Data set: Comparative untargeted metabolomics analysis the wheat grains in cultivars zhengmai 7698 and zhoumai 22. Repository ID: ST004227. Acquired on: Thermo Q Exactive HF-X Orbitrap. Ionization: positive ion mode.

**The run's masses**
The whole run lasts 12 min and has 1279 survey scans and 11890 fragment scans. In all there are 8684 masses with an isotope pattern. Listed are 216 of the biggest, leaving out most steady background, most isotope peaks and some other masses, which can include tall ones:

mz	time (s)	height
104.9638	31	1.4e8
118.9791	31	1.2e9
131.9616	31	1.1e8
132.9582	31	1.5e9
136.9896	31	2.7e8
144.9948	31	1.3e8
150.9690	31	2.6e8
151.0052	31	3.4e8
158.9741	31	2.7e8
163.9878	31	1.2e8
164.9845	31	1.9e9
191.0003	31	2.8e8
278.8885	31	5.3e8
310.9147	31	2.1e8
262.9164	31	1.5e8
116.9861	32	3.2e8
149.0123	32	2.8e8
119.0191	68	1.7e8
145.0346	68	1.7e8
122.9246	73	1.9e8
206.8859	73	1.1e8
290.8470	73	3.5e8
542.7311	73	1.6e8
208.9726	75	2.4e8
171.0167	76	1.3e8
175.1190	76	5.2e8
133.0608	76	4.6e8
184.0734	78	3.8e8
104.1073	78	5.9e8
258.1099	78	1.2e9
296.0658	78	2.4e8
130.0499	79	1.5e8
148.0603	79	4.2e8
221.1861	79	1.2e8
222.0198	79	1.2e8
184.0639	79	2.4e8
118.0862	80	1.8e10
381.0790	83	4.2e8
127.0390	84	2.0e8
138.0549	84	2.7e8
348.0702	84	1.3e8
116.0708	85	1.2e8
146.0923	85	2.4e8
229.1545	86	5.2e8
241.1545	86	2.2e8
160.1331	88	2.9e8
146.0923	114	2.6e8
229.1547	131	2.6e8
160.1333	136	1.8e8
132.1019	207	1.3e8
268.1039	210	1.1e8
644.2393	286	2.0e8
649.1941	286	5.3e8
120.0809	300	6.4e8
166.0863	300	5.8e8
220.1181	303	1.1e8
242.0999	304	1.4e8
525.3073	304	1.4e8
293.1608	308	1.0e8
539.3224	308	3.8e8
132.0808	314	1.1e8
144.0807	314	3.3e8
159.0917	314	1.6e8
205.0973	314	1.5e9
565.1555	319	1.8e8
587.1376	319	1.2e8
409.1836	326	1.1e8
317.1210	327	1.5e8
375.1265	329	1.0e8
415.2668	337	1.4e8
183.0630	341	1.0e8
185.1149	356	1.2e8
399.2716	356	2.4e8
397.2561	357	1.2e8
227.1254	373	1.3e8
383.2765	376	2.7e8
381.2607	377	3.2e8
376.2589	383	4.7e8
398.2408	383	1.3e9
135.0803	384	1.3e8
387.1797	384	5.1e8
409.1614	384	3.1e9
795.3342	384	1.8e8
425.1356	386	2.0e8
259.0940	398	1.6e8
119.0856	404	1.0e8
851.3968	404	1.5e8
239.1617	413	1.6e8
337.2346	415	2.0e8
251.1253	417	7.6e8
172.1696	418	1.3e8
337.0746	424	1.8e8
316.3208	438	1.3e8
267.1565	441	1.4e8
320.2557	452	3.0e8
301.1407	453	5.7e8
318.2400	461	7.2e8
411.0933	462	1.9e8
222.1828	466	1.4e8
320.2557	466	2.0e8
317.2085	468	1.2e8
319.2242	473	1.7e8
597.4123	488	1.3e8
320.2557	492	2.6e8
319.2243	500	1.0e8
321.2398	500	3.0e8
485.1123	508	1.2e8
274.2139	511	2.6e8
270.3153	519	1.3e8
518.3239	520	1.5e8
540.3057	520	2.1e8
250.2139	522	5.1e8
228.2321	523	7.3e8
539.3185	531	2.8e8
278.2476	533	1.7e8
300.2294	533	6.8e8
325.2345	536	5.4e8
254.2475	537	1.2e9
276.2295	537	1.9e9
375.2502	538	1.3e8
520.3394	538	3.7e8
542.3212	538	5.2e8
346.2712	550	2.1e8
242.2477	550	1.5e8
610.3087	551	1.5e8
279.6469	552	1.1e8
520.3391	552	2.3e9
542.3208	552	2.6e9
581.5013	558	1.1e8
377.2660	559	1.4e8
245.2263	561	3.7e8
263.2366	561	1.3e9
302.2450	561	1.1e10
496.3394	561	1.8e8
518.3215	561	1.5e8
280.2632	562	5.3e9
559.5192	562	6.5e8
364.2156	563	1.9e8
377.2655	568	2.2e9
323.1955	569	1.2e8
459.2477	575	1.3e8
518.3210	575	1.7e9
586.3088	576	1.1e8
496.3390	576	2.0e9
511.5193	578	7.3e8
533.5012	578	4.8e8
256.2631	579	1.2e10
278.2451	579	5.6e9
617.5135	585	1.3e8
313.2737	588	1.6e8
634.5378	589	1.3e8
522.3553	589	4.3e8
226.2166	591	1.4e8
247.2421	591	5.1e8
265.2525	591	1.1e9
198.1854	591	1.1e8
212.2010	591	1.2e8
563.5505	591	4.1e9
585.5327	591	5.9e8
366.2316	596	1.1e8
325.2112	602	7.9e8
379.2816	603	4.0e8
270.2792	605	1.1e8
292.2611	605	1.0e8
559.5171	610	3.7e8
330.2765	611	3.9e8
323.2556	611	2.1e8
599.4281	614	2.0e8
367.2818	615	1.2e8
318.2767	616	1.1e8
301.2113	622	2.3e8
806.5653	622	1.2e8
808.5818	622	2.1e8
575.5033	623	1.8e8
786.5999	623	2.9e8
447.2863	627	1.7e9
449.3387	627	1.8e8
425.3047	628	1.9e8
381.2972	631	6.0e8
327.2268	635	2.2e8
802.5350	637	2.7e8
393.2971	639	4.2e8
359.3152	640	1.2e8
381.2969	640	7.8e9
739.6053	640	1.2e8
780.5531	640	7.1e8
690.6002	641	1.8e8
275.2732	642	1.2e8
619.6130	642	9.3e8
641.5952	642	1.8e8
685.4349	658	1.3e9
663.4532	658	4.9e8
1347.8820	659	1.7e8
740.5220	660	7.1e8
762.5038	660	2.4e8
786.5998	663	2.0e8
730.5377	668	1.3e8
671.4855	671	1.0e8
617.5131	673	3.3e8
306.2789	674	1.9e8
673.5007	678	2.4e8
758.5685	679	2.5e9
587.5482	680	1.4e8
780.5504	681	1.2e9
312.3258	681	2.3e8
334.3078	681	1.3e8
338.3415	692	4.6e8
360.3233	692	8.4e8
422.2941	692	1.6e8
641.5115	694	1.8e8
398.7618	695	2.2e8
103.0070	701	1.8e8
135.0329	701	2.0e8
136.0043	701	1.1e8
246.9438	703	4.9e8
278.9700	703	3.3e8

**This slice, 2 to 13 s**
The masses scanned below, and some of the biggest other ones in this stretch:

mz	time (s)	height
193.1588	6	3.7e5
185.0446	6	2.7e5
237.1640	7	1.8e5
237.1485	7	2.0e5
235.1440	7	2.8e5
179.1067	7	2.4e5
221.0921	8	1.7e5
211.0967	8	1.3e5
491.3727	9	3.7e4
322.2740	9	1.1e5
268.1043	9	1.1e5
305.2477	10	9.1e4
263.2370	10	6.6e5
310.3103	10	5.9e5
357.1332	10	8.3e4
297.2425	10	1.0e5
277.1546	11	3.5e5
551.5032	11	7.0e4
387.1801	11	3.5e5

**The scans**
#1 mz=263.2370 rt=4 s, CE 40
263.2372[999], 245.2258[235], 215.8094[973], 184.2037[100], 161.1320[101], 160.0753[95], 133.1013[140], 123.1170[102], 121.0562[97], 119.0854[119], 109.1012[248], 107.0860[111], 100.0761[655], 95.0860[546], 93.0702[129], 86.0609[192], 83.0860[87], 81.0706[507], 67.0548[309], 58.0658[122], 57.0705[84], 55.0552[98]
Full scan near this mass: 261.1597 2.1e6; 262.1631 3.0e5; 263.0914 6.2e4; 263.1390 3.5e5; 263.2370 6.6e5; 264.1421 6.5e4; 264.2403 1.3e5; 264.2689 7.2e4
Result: Ion formula C18H31O+; adduct and structure open. The spectrum may be mixed.
Assigned peaks:
- 55.0552 = C4H7+
- 57.0705 = C4H9+
- 67.0548 = C5H7+
- 81.0706 = C6H9+
- 83.0860 = C6H11+
- 93.0702 = C7H9+
- 95.0860 = C7H11+
- 107.0860 = C8H11+
- 109.1012 = C8H13+
- 119.0854 = C9H11+
- 123.1170 = C9H15+
- 133.1013 = C10H13+
- 161.1320 = C12H17+
- 263.2372 = C18H31O+ precursor

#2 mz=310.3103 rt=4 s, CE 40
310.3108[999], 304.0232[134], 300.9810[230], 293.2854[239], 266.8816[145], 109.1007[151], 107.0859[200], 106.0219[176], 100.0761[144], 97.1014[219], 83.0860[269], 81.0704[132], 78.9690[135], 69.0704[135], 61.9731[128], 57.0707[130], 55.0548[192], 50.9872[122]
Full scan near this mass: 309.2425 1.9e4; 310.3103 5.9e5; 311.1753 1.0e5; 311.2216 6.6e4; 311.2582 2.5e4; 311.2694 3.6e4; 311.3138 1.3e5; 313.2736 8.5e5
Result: Ion formula C20H40NO+; adduct and structure open.
Assigned peaks:
- 55.0548 = C4H7+
- 57.0707 = C4H9+
- 69.0704 = C5H9+
- 81.0704 = C6H9+
- 83.0860 = C6H11+
- 97.1014 = C7H13+
- 100.0761 = C5H10NO+
- 107.0859 = C8H11+
- 109.1007 = C8H13+
- 293.2854 = C20H37O+ (loss of NH3)
- 310.3108 = C20H40NO+ precursor

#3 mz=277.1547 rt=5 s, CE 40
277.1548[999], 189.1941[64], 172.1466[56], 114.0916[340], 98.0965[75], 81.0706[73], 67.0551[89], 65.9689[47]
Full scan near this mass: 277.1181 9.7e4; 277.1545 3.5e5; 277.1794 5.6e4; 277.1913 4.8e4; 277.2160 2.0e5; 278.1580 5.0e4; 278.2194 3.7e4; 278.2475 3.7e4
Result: Tentative composition C15H21N2O3+. This scan alone may not settle the call. The spectrum may be mixed.
Assigned peaks:
- 67.0551 = C5H7+
- 81.0706 = C6H9+
- 98.0965 = C6H12N+
- 114.0916 = C6H12NO+
- 277.1548 = C15H21N2O3+ precursor

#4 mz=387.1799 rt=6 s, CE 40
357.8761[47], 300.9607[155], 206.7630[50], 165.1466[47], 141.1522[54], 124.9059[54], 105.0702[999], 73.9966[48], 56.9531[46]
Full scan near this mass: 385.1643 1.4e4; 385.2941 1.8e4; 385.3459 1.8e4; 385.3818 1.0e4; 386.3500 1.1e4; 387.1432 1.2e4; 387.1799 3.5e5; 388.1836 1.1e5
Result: Tentative composition C22H27O6+. This scan alone may not settle the call.
Assigned peaks:
- 105.0702 = C8H9+
Candidates for C22H26O6 [M+H]+, with the chance of each:
- Cc1ccc(C2OC3COC(c4ccc(C)cc4)OC3C(C(O)CO)O2)cc1 29%
- none of these 71%

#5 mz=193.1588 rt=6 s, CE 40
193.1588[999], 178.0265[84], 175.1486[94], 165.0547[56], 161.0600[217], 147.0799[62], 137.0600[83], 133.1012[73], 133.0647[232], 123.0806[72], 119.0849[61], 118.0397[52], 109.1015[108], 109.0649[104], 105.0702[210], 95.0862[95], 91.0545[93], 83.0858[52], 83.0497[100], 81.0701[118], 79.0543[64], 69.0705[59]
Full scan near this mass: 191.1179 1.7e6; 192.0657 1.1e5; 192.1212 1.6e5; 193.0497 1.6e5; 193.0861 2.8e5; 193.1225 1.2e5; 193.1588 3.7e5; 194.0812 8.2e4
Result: Ion formula C13H21O+; adduct and structure open. The spectrum may be mixed.
Assigned peaks:
- 69.0705 = C5H9+
- 79.0543 = C6H7+
- 81.0701 = C6H9+
- 83.0497 = C5H7O+
- 83.0858 = C6H11+
- 91.0545 = C7H7+
- 95.0862 = C7H11+ (loss of C6H10O)
- 105.0702 = C8H9+ (loss of C5H12O)
- 109.0649 = C7H9O+ (loss of C6H12)
- 109.1015 = C8H13+ (loss of C5H8O)
- 119.0849 = C9H11+ (loss of C4H10O)
- 123.0806 = C8H11O+ (loss of C5H10)
- 133.1012 = C10H13+ (loss of C3H8O)
- 175.1486 = C13H19+ (loss of H2O)
- 193.1588 = C13H21O+ precursor
Candidates for C13H20O [M+H]+, with the chance of each:
- Damascone, CC=CC(=O)C1=C(C)CCCC1(C)C 10%
- none of these 90%

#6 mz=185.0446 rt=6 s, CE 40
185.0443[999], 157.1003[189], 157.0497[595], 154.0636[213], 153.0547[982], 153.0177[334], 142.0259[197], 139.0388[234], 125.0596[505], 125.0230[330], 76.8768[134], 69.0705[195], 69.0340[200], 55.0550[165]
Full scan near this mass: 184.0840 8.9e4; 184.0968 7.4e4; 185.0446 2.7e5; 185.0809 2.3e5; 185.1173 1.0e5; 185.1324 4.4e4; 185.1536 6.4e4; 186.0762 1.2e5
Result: Ion C8H9O5+, likely [M+H]+ of C8H8O5; structure open. The spectrum may be mixed.
Assigned peaks:
- 55.0550 = C4H7+
- 69.0340 = C4H5O+
- 69.0705 = C5H9+
- 125.0230 = C6H5O3+ (loss of C2H4O2)
- 139.0388 = C7H7O3+ (loss of CH2O2)
- 142.0259 = C6H6O4+•
- 153.0177 = C7H5O4+ (loss of CH4O)
- 157.0497 = C7H9O4+ (loss of CO)
- 185.0443 = C8H9O5+ precursor
Candidates for C8H8O5 [M+H]+, with the chance of each:
- 2-hydroxy-3,5-dimethoxycyclohexa-2,5-diene-1,4-dione, COC1=CC(=O)C(O)=C(OC)C1=O 36%
- COC1=C(C)C(=O)C(O)=C(O)C1=O 6%
- Spinulosin, COC1=C(O)C(=O)C(C)=C(O)C1=O 4%
- none of these 54%

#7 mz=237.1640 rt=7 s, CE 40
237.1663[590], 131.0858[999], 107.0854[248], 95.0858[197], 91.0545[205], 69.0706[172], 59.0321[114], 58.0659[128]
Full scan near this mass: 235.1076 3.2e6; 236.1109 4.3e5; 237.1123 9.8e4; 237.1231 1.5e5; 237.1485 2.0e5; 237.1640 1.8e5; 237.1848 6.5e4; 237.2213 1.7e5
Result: Low-mass fragments fit 131.0858 C10H11+, 107.0854 C8H11+, 91.0545 C7H7+, 69.0706 C5H9+, 58.0659 C3H8N+. Often a marker: 91.0545 (benzyl or tropylium); isomers are possible. Formula: undetermined. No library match. The spectrum may be mixed.

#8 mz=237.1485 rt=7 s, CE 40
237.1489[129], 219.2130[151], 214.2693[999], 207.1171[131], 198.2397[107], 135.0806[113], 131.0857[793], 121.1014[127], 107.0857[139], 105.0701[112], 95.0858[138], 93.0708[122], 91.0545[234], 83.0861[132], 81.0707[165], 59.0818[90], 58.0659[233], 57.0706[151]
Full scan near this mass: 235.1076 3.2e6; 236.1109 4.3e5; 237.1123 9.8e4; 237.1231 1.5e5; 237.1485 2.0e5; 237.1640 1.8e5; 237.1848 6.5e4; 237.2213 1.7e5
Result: Tentative composition C14H21O3+. The spectrum may be mixed.
Assigned peaks:
- 57.0706 = C4H9+
- 81.0707 = C6H9+
- 83.0861 = C6H11+
- 91.0545 = C7H7+
- 93.0708 = C7H9+
- 95.0858 = C7H11+
- 105.0701 = C8H9+
- 107.0857 = C8H11+
- 121.1014 = C9H13+
- 131.0857 = C10H11+
- 135.0806 = C9H11O+
- 237.1489 = C14H21O3+ precursor
Candidates for C14H20O3 [M+H]+, with the chance of each:
- Oblongolide D, CC1(O)CCC2C(C=CC3COC(=O)C32C)C1 10%
- oblongolide C, CC1CCC2C(C=CC3(O)COC(=O)C23C)C1 8%
- C=C1CCC2C(C(=O)OC)C(=O)CCC2(C)C1 3%
- none of these 79%

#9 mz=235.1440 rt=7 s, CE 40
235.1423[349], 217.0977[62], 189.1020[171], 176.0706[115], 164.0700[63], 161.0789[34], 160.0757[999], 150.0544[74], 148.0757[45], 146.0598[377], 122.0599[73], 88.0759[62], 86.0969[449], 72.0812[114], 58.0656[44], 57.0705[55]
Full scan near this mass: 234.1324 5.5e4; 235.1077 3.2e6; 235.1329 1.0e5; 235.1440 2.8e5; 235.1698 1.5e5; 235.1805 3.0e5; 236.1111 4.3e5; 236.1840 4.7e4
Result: Tentatively CC(O)CNCCc1c[nH]c2ccc(O)cc12 (C13H18N2O2, [M+H]+). Likely class: Indoles and derivatives. The spectrum may be mixed.
Assigned peaks:
- 57.0705 = C4H9+
- 58.0656 = C3H8N+
- 72.0812 = C4H10N+
- 86.0969 = C5H12N+
- 88.0759 = C4H10NO+
- 122.0599 = C7H8NO+
- 146.0598 = C9H8NO+ (loss of C4H11NO)
- 148.0757 = C9H10NO+ (loss of C4H9NO)
- 150.0544 = C8H8NO2+ (loss of C5H11N)
- 160.0757 = C10H10NO+ (loss of C3H9NO)
- 176.0706 = C10H10NO2+ (loss of C3H9N)
- 189.1020 = C11H13N2O+ (loss of C2H6O)
- 235.1423 = C13H19N2O2+ precursor
Candidates for C13H18N2O2 [M+H]+, with the chance of each:
- CC(O)CNCCc1c[nH]c2ccc(O)cc12 53%
- CC(CO)NCCc1c[nH]c2ccc(O)cc12 4%
- none of these 43%

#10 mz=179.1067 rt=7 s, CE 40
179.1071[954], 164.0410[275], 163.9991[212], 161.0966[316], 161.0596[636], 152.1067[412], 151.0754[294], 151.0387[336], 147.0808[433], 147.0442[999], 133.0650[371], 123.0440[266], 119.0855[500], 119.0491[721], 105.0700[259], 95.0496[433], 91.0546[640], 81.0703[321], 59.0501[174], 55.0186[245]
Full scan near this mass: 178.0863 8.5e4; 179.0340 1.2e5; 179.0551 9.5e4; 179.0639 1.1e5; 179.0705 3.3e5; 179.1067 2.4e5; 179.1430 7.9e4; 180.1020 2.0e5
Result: Ion formula C11H15O2+; adduct and structure open. The spectrum may be mixed.
Assigned peaks:
- 55.0186 = C3H3O+
- 59.0501 = C3H7O+
- 81.0703 = C6H9+ (loss of C5H6O2)
- 91.0546 = C7H7+ (loss of C4H8O2)
- 95.0496 = C6H7O+ (loss of C5H8O)
- 105.0700 = C8H9+ (loss of C3H6O2)
- 119.0491 = C8H7O+ (loss of C3H8O)
- 119.0855 = C9H11+ (loss of C2H4O2)
- 123.0440 = C7H7O2+ (loss of C4H8)
- 133.0650 = C9H9O+ (loss of C2H6O)
- 147.0808 = C10H11O+ (loss of CH4O)
- 151.0754 = C9H11O2+ (loss of C2H4)
- 161.0966 = C11H13O+ (loss of H2O)
- 179.1071 = C11H15O2+ precursor

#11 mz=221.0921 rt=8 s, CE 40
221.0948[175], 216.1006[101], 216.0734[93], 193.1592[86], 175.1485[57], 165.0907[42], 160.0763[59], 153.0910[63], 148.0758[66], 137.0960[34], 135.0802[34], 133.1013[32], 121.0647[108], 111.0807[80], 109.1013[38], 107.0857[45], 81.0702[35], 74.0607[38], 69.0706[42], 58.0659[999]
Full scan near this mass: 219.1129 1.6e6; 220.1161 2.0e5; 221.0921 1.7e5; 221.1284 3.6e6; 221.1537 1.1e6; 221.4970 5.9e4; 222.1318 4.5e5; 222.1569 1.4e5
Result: Ion C11H13N2O3+, likely [M+H]+ of C11H12N2O3; structure open. The spectrum may be mixed.
Assigned peaks:
- 58.0659 = C3H8N+
- 69.0706 = C5H9+
- 107.0857 = C8H11+
- 111.0807 = C7H11O+
- 121.0647 = C8H9O+
- 148.0758 = C9H10NO+ (loss of C2H3NO2)
- 153.0910 = C9H13O2+ (loss of C2N2O)
- 160.0763 = C10H10NO+ (loss of CH3NO2)
- 165.0907 = C10H13O2+ (loss of CN2O)
- 221.0948 = C11H13N2O3+ precursor

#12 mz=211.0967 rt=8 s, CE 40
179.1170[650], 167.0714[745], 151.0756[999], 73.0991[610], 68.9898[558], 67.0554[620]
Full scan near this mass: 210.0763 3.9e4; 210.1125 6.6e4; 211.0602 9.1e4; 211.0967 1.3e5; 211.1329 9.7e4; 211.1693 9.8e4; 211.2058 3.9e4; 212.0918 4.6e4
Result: Ion C11H15O4+, likely [M+H]+ of C11H14O4; structure open. The spectrum may be mixed.

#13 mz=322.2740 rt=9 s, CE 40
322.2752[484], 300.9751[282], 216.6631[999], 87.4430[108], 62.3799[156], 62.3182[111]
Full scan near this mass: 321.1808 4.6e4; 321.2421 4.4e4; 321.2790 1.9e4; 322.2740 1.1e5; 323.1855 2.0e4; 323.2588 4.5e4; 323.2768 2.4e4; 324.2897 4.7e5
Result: Ion formula C20H36NO2+; adduct and structure open. This scan alone may not settle the call. Some main peaks are unassigned, so the spectrum may be mixed.

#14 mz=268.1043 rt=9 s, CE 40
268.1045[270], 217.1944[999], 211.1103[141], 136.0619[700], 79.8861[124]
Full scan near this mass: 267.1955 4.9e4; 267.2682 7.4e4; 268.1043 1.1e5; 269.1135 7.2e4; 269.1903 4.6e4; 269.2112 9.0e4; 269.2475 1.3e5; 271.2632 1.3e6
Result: Ion formula C10H14N5O4+; adduct and structure open. This scan alone may not settle the call. Some main peaks are unassigned, so the spectrum may be mixed.

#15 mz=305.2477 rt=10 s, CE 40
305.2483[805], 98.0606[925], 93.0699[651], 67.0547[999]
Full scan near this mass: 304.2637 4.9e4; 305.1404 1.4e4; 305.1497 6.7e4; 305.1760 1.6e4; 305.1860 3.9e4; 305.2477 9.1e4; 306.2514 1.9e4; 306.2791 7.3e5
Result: Tentative composition C20H33O2+. The spectrum may be mixed.
Assigned peaks:
- 67.0547 = C5H7+
- 93.0699 = C7H9+
- 305.2483 = C20H33O2+ precursor
Candidates for C20H32O2 [M+H]+, with the chance of each:
- COC=C1CCC(C2CCC3CC(=COC)CCC3C2)CC1 7%
- 8-(10-tetracyclo[6.4.0.02,7.03,6]dodecanyl)octanoic acid, O=C(O)CCCCCCCC1CCC2C(C1)C1C3CCC3C21 5%
- none of these 88%

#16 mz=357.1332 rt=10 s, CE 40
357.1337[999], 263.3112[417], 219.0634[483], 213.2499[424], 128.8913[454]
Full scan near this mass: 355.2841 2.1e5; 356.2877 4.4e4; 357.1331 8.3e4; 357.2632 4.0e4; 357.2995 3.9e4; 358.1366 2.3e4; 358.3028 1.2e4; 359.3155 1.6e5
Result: Tentative composition C20H21O6+. This scan alone may not settle the call.

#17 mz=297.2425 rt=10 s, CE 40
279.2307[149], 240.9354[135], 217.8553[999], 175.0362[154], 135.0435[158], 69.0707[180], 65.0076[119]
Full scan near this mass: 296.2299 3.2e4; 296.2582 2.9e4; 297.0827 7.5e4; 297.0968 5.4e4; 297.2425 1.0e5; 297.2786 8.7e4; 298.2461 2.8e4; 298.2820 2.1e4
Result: Tentative composition C18H33O3+. Some main peaks are unassigned, so the spectrum may be mixed. The spectrum may be mixed.

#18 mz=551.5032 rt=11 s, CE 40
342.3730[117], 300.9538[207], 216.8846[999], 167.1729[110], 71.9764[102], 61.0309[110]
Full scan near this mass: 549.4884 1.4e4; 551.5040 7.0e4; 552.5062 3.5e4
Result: Likely inorganic or metal-containing ion.

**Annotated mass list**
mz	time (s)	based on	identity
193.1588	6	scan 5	C13H21O+ (the spectrum may be mixed)
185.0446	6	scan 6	probably C8H8O5 [M+H]+ (the spectrum may be mixed)
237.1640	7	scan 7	unlabelled
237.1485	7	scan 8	tentatively C14H21O3+ (the spectrum may be mixed)
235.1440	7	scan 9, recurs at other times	tentatively CC(O)CNCCc1c[nH]c2ccc(O)cc12, C13H18N2O2 [M+H]+ (the spectrum may be mixed) (perhaps background, or a peak's tail)
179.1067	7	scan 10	C11H15O2+ (the spectrum may be mixed)
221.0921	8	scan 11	probably C11H12N2O3 [M+H]+ (the spectrum may be mixed)
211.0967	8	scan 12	probably C11H14O4 [M+H]+ (the spectrum may be mixed)
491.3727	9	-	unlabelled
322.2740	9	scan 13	probably C20H36NO2+ (the spectrum may be mixed)
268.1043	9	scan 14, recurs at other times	probably C10H14N5O4+ (the spectrum may be mixed) (perhaps background, or a peak's tail)
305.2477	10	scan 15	tentatively C20H33O2+ (the spectrum may be mixed)
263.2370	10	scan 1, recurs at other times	C18H31O+ (the spectrum may be mixed) (perhaps background, or a peak's tail)
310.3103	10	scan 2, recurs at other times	C20H40NO+ (perhaps background, or a peak's tail)
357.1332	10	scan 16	tentatively C20H21O6+
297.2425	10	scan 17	tentatively C18H33O3+ (the spectrum may be mixed)
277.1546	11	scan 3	tentatively C15H21N2O3+ (the spectrum may be mixed)
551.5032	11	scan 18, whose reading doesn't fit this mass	unlabelled
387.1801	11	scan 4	tentatively C22H27O6+